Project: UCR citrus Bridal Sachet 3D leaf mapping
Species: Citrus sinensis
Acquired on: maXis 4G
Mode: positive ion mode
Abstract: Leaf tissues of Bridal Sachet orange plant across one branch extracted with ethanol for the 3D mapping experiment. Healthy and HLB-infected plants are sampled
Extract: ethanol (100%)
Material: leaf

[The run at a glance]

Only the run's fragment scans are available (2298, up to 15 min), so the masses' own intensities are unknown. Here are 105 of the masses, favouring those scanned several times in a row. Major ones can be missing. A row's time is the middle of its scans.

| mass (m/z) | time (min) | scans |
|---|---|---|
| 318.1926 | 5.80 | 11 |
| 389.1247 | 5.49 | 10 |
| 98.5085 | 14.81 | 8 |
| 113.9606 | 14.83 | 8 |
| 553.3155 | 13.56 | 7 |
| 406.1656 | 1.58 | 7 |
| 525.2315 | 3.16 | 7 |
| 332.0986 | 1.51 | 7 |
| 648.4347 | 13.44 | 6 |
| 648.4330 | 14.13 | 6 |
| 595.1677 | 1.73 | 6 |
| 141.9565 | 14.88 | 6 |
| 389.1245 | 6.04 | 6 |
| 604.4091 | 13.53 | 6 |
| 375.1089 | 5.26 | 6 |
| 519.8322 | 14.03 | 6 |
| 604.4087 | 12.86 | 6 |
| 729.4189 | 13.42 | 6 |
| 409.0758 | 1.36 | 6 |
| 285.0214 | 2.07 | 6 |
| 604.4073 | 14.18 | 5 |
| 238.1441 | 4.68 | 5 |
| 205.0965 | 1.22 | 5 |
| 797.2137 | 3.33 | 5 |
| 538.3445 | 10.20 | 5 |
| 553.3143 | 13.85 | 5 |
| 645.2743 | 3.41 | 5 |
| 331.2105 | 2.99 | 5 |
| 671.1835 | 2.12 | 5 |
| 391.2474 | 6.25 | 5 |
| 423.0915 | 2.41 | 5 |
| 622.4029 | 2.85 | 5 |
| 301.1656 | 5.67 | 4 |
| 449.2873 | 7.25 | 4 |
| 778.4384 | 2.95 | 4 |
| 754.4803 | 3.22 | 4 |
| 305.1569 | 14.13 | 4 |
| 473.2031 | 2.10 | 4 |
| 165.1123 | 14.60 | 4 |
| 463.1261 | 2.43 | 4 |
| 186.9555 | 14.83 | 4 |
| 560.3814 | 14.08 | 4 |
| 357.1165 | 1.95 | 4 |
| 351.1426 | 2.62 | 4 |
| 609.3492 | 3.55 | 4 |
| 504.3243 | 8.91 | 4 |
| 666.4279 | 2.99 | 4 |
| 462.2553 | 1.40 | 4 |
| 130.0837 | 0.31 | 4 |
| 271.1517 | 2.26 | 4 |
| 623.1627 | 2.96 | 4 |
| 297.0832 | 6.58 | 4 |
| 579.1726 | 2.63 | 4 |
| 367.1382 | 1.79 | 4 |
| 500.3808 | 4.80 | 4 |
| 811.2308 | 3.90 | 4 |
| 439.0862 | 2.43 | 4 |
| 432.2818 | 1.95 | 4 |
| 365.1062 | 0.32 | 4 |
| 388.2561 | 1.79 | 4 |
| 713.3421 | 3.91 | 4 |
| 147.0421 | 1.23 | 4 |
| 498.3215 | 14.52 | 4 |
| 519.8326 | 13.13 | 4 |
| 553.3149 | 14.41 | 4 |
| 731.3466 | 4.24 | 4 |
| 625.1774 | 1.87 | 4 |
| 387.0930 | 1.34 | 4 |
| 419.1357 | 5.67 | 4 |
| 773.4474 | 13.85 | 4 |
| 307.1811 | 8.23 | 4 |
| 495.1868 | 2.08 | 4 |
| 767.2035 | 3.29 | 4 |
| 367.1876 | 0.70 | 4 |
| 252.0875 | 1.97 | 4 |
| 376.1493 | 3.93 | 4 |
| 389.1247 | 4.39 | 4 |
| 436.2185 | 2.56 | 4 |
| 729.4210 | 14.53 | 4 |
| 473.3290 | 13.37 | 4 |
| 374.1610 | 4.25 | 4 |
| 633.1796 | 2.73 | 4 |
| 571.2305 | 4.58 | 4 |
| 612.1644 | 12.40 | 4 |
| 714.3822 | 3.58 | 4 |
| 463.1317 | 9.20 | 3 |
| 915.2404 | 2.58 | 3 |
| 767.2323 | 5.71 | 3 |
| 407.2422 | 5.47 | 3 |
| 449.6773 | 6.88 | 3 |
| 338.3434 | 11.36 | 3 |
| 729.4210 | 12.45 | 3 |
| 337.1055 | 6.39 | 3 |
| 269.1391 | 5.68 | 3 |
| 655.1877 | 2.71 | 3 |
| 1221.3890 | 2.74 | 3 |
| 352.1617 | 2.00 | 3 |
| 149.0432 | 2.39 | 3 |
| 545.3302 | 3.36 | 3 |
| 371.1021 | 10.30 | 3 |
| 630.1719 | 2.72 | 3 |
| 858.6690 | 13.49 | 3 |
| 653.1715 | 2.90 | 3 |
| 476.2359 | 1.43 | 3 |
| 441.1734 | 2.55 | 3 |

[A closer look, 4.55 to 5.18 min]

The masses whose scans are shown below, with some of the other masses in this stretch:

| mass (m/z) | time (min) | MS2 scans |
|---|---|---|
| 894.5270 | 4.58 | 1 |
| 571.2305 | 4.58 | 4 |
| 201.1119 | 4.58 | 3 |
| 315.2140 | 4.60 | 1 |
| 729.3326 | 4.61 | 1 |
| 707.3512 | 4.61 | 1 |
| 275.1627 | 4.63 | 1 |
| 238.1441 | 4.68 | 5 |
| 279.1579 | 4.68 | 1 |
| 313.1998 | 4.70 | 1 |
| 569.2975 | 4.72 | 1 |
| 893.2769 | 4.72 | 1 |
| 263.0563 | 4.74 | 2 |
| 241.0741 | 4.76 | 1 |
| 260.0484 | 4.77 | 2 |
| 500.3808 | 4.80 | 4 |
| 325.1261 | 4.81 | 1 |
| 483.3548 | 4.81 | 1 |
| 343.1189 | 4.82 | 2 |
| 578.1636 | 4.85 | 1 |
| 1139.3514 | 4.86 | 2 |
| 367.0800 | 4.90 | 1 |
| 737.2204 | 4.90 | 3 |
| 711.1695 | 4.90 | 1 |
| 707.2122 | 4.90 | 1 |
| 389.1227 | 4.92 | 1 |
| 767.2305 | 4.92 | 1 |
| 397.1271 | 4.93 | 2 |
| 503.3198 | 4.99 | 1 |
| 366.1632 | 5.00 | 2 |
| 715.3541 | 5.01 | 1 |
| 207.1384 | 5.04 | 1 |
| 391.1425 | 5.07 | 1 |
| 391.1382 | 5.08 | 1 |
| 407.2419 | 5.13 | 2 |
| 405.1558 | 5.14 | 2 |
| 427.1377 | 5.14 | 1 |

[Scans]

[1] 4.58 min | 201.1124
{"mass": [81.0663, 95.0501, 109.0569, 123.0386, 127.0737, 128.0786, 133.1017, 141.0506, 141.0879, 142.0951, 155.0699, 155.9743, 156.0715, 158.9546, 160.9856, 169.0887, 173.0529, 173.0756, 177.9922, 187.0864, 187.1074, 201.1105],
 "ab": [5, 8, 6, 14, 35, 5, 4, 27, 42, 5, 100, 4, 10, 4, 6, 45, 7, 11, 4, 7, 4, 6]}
Ion formula C10H17O4+; adduct and structure open. This scan alone may not settle the call. Much of the strong signal is not assigned to this ion.

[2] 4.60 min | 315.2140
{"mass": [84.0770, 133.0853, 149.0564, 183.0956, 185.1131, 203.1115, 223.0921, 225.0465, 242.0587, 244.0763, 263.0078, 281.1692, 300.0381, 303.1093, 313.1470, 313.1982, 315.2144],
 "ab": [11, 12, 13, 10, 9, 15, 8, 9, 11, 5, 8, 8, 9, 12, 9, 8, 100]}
Ion formula C15H32NaO5+; adduct and structure open. This ion alone may not settle the call.

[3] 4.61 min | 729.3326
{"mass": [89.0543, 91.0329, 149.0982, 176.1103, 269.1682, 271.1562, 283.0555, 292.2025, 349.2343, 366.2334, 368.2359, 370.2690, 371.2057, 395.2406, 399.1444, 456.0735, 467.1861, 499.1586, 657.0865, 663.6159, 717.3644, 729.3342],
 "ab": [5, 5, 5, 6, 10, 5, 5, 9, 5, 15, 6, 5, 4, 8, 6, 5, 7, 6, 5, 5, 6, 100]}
Best ion formula, uncertain: C33H54NaO16+. This ion alone may not settle the call.
Fragment ions: 729.3342: precursor; 499.1586: C17H32NaO15+

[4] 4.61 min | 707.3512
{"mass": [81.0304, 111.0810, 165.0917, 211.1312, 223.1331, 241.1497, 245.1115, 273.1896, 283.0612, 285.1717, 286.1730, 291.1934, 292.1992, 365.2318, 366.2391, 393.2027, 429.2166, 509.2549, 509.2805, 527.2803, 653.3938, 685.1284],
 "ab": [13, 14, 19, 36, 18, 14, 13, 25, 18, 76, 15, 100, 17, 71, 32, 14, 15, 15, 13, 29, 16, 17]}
Best ion formula, uncertain: C33H55O16+. This scan alone may not settle the call.
Fragment ions: 527.2803: C27H43O10+; 509.2549: C23H41O12+; 365.2318: C21H33O5+; 291.1934: C18H27O3+; 283.0612: C16H11O5+; 223.1331: C13H19O3+; 211.1312: C12H19O3+; 165.0917: C10H13O2+; 111.0810: C7H11O+

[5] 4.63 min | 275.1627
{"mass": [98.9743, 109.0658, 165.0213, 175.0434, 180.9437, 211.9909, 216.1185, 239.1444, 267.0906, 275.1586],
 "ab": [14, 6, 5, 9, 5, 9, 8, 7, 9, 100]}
Ion formula C15H24NaO3+; adduct and structure open. This ion alone may not settle the call.

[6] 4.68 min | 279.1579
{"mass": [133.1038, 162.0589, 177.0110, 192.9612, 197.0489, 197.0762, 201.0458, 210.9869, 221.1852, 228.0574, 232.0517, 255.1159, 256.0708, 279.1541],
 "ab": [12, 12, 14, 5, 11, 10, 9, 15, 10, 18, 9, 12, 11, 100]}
Best ion formula, uncertain: C14H24NaO4+. This ion alone may not settle the call. Much of the strong signal is not assigned to this ion.

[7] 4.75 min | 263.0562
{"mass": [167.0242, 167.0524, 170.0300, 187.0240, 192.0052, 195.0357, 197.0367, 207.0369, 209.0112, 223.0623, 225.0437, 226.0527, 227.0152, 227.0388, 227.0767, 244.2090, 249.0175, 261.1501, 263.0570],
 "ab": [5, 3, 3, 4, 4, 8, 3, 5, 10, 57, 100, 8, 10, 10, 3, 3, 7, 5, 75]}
Likely siloxane background ion. This scan alone may not settle the call.

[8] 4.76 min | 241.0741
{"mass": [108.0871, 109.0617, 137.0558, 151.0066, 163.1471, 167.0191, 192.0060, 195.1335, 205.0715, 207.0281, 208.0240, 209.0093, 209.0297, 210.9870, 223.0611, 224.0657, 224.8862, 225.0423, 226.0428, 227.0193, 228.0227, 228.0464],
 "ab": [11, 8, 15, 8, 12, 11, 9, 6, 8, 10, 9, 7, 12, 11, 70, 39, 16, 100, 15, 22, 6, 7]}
Likely siloxane background ion. This scan alone may not settle the call.

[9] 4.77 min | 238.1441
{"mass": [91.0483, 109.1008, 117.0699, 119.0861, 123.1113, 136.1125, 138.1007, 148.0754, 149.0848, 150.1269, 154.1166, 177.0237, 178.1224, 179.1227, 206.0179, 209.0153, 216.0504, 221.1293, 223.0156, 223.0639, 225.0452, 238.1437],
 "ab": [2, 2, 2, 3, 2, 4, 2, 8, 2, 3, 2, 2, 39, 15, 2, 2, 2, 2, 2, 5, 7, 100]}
Best ion formula, uncertain: C13H20NO3+.
Fragment ions: 238.1437: precursor; 178.1224: C11H16NO+; 150.1269: C10H16N+; 148.0754: C9H10NO+; 136.1125: C9H14N+; 119.0861: C9H11+; 117.0699: C9H9+; 109.1008: C8H13+

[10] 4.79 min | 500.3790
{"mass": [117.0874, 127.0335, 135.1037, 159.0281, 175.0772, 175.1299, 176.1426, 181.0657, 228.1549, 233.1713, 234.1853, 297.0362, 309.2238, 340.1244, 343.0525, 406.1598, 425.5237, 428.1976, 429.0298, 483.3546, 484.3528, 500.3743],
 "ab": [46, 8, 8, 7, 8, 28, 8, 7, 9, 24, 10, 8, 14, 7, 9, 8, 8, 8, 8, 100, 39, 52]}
Ion formula C24H54NO9+; adduct and structure open. This scan alone may not settle the call.

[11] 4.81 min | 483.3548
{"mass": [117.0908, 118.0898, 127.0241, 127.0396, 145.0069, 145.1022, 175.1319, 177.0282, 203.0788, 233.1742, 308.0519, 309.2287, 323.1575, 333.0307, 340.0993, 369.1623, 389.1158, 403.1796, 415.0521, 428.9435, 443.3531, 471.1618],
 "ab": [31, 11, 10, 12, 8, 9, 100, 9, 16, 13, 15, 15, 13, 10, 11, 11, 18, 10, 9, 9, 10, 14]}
Tentatively PPG (8), CC(O)COC(C)COC(C)COC(C)COC(C)COC(C)COC(C)COC(C)CO (C24H50O9, [M+H]+).
Possible structures for C24H50O9 [M+H]+ (probability): PPG (8), CC(O)COC(C)COC(C)COC(C)COC(C)COC(C)COC(C)COC(C)CO: 52%; other: 48%
Fragment ions: 309.2287: C15H33O6+; 233.1742: C12H25O4+; 175.1319: C9H19O3+; 127.0396: C6H7O3+; 117.0908: C6H13O2+

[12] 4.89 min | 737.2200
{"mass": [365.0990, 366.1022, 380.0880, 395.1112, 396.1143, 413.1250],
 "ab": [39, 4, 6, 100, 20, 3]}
Best ion formula, uncertain: C32H42NaO18+. This scan alone may not settle the call.

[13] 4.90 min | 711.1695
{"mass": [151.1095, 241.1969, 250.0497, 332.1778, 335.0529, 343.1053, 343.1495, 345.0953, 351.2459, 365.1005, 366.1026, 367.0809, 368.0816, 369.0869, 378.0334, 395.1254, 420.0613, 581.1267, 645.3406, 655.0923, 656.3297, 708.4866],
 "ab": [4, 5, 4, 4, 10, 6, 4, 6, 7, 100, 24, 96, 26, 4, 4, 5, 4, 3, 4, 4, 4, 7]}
Best ion formula, uncertain: C36H32NaO14+.
Fragment ions: 343.1053: C24H16NaO+

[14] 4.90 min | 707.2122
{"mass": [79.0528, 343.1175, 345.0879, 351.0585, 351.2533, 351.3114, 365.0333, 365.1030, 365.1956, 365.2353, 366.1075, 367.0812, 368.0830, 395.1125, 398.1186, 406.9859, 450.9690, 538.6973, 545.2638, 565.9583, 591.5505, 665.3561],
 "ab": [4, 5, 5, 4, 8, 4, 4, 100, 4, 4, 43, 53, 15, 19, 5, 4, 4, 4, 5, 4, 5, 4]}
Likely 6-Demethoxytangeretin, COc1ccc(-c2cc(=O)c3c(OC)cc(OC)c(OC)c3o2)cc1 or a close isomer (C19H18O6, [2M+Na]+). This ion alone may not settle the call.
Fragment ions: 351.0585: C21H12NaO4+; 343.1175: C19H19O6+

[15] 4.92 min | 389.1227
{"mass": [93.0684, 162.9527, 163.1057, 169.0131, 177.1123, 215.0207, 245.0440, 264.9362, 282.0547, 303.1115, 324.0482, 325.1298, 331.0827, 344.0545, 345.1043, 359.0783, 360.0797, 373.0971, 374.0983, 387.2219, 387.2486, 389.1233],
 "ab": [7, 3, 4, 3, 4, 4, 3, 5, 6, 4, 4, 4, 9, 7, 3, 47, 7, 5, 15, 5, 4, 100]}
Ion C20H21O8+, likely [M+H]+ of C20H20O8; structure open. Likely class: Flavonoids.
Fragment ions: 389.1233: precursor; 359.0783: C18H15O8+; 331.0827: C17H15O7+; 245.0440: C13H9O5+; 169.0131: C7H5O5+; 93.0684: C7H9+

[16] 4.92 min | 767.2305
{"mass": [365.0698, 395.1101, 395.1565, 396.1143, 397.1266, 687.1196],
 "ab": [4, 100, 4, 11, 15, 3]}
Ion formula C40H40NaO14+; adduct and structure open. This scan alone may not settle the call.

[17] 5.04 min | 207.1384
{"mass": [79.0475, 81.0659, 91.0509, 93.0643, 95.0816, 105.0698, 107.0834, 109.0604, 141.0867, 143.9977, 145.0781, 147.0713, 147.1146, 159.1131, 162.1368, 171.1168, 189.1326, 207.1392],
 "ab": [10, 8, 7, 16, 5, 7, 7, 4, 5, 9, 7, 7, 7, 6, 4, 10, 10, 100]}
Best ion formula, uncertain: C13H19O2+.

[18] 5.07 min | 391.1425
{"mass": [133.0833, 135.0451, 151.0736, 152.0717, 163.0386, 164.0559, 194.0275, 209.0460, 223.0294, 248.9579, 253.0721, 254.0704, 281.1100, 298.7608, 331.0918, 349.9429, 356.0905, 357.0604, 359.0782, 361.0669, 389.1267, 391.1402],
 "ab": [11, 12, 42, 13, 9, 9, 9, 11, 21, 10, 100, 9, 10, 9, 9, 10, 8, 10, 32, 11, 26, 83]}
Best ion formula, uncertain: C20H23O8+. This scan alone may not settle the call.
Fragment ions: 391.1402: precursor; 253.0721: C12H13O6+; 163.0386: C9H7O3+; 151.0736: C9H11O2+; 135.0451: C8H7O2+

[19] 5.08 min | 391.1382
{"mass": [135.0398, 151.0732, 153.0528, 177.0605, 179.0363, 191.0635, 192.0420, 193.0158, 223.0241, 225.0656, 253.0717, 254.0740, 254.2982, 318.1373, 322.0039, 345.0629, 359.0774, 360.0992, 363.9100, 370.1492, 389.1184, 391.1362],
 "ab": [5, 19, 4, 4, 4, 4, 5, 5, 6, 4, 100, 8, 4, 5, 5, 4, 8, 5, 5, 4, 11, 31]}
Ion C20H23O8+, likely [M+H]+ of C20H22O8; structure open.
Fragment ions: 391.1362: precursor; 253.0717: C12H13O6+; 223.0241: C10H7O6+; 153.0528: C8H9O3+; 151.0732: C9H11O2+

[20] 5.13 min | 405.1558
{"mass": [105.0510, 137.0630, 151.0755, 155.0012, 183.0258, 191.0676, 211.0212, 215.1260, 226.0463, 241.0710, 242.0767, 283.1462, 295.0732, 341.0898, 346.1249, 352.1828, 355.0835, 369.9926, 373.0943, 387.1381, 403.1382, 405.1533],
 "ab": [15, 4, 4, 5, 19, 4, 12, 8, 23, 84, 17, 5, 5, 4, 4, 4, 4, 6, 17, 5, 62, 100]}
Best ion formula, uncertain: C21H25O8+.

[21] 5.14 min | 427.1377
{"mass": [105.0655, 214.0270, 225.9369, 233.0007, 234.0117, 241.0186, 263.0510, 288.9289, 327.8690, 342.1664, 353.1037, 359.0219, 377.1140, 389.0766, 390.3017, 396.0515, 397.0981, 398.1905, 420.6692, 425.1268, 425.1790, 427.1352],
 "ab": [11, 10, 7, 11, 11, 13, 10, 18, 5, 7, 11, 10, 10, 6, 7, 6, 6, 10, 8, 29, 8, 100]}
Best ion formula, uncertain: C21H24NaO8+. This scan alone may not settle the call.

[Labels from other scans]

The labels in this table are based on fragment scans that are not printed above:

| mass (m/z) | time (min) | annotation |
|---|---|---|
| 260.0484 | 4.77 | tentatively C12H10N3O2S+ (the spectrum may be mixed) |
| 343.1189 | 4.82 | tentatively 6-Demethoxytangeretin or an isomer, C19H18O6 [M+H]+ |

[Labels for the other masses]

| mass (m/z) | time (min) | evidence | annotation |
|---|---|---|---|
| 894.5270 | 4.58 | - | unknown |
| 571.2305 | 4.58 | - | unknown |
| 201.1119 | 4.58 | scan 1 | probably C10H17O4+ (the spectrum may be mixed) |
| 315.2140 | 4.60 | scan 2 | probably C15H32NaO5+ |
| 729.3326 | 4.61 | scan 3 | tentatively C33H54NaO16+ |
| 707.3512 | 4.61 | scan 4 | tentatively C33H55O16+ |
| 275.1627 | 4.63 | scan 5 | probably C15H24NaO3+ |
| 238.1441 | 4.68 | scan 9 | tentatively C13H20NO3+ |
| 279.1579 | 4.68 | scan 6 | tentatively C14H24NaO4+ (the spectrum may be mixed) |
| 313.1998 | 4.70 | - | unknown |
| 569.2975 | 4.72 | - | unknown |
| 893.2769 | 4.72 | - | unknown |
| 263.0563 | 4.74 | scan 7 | probably a siloxane background ion |
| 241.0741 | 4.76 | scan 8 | probably a siloxane background ion |
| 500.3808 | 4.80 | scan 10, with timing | probably [M+NH4]+ of the molecule that gives 483.3548 (tentatively PPG (8)), usually a lab contaminant |
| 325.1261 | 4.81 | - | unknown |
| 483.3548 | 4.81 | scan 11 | tentatively PPG (8), C24H50O9 [M+H]+, usually a lab contaminant |
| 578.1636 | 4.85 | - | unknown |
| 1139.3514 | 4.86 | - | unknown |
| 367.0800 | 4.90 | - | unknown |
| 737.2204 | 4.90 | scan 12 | tentatively C32H42NaO18+ |
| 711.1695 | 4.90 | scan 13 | tentatively C36H32NaO14+ |
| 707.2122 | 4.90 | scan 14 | likely 6-Demethoxytangeretin or an isomer, C19H18O6 [2M+Na]+ |
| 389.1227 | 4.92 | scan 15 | probably C20H20O8 [M+H]+ |
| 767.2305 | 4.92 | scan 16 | probably C40H40NaO14+ |
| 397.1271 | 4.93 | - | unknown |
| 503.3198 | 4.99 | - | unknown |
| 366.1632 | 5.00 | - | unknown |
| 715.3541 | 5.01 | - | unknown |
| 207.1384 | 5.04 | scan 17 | tentatively C13H19O2+ |
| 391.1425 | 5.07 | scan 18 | tentatively C20H23O8+ |
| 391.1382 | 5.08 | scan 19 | probably C20H22O8 [M+H]+ |
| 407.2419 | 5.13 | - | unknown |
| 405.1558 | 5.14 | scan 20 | tentatively C21H25O8+ |
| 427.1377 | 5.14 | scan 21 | tentatively C21H24NaO8+ |

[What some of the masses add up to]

- At 4.81 min, 2 masses probably come from one molecule, tentatively PPG (8) (C24H50O9), usually a lab contaminant: 483.3548 [M+H]+ and 500.3808 [M+NH4]+.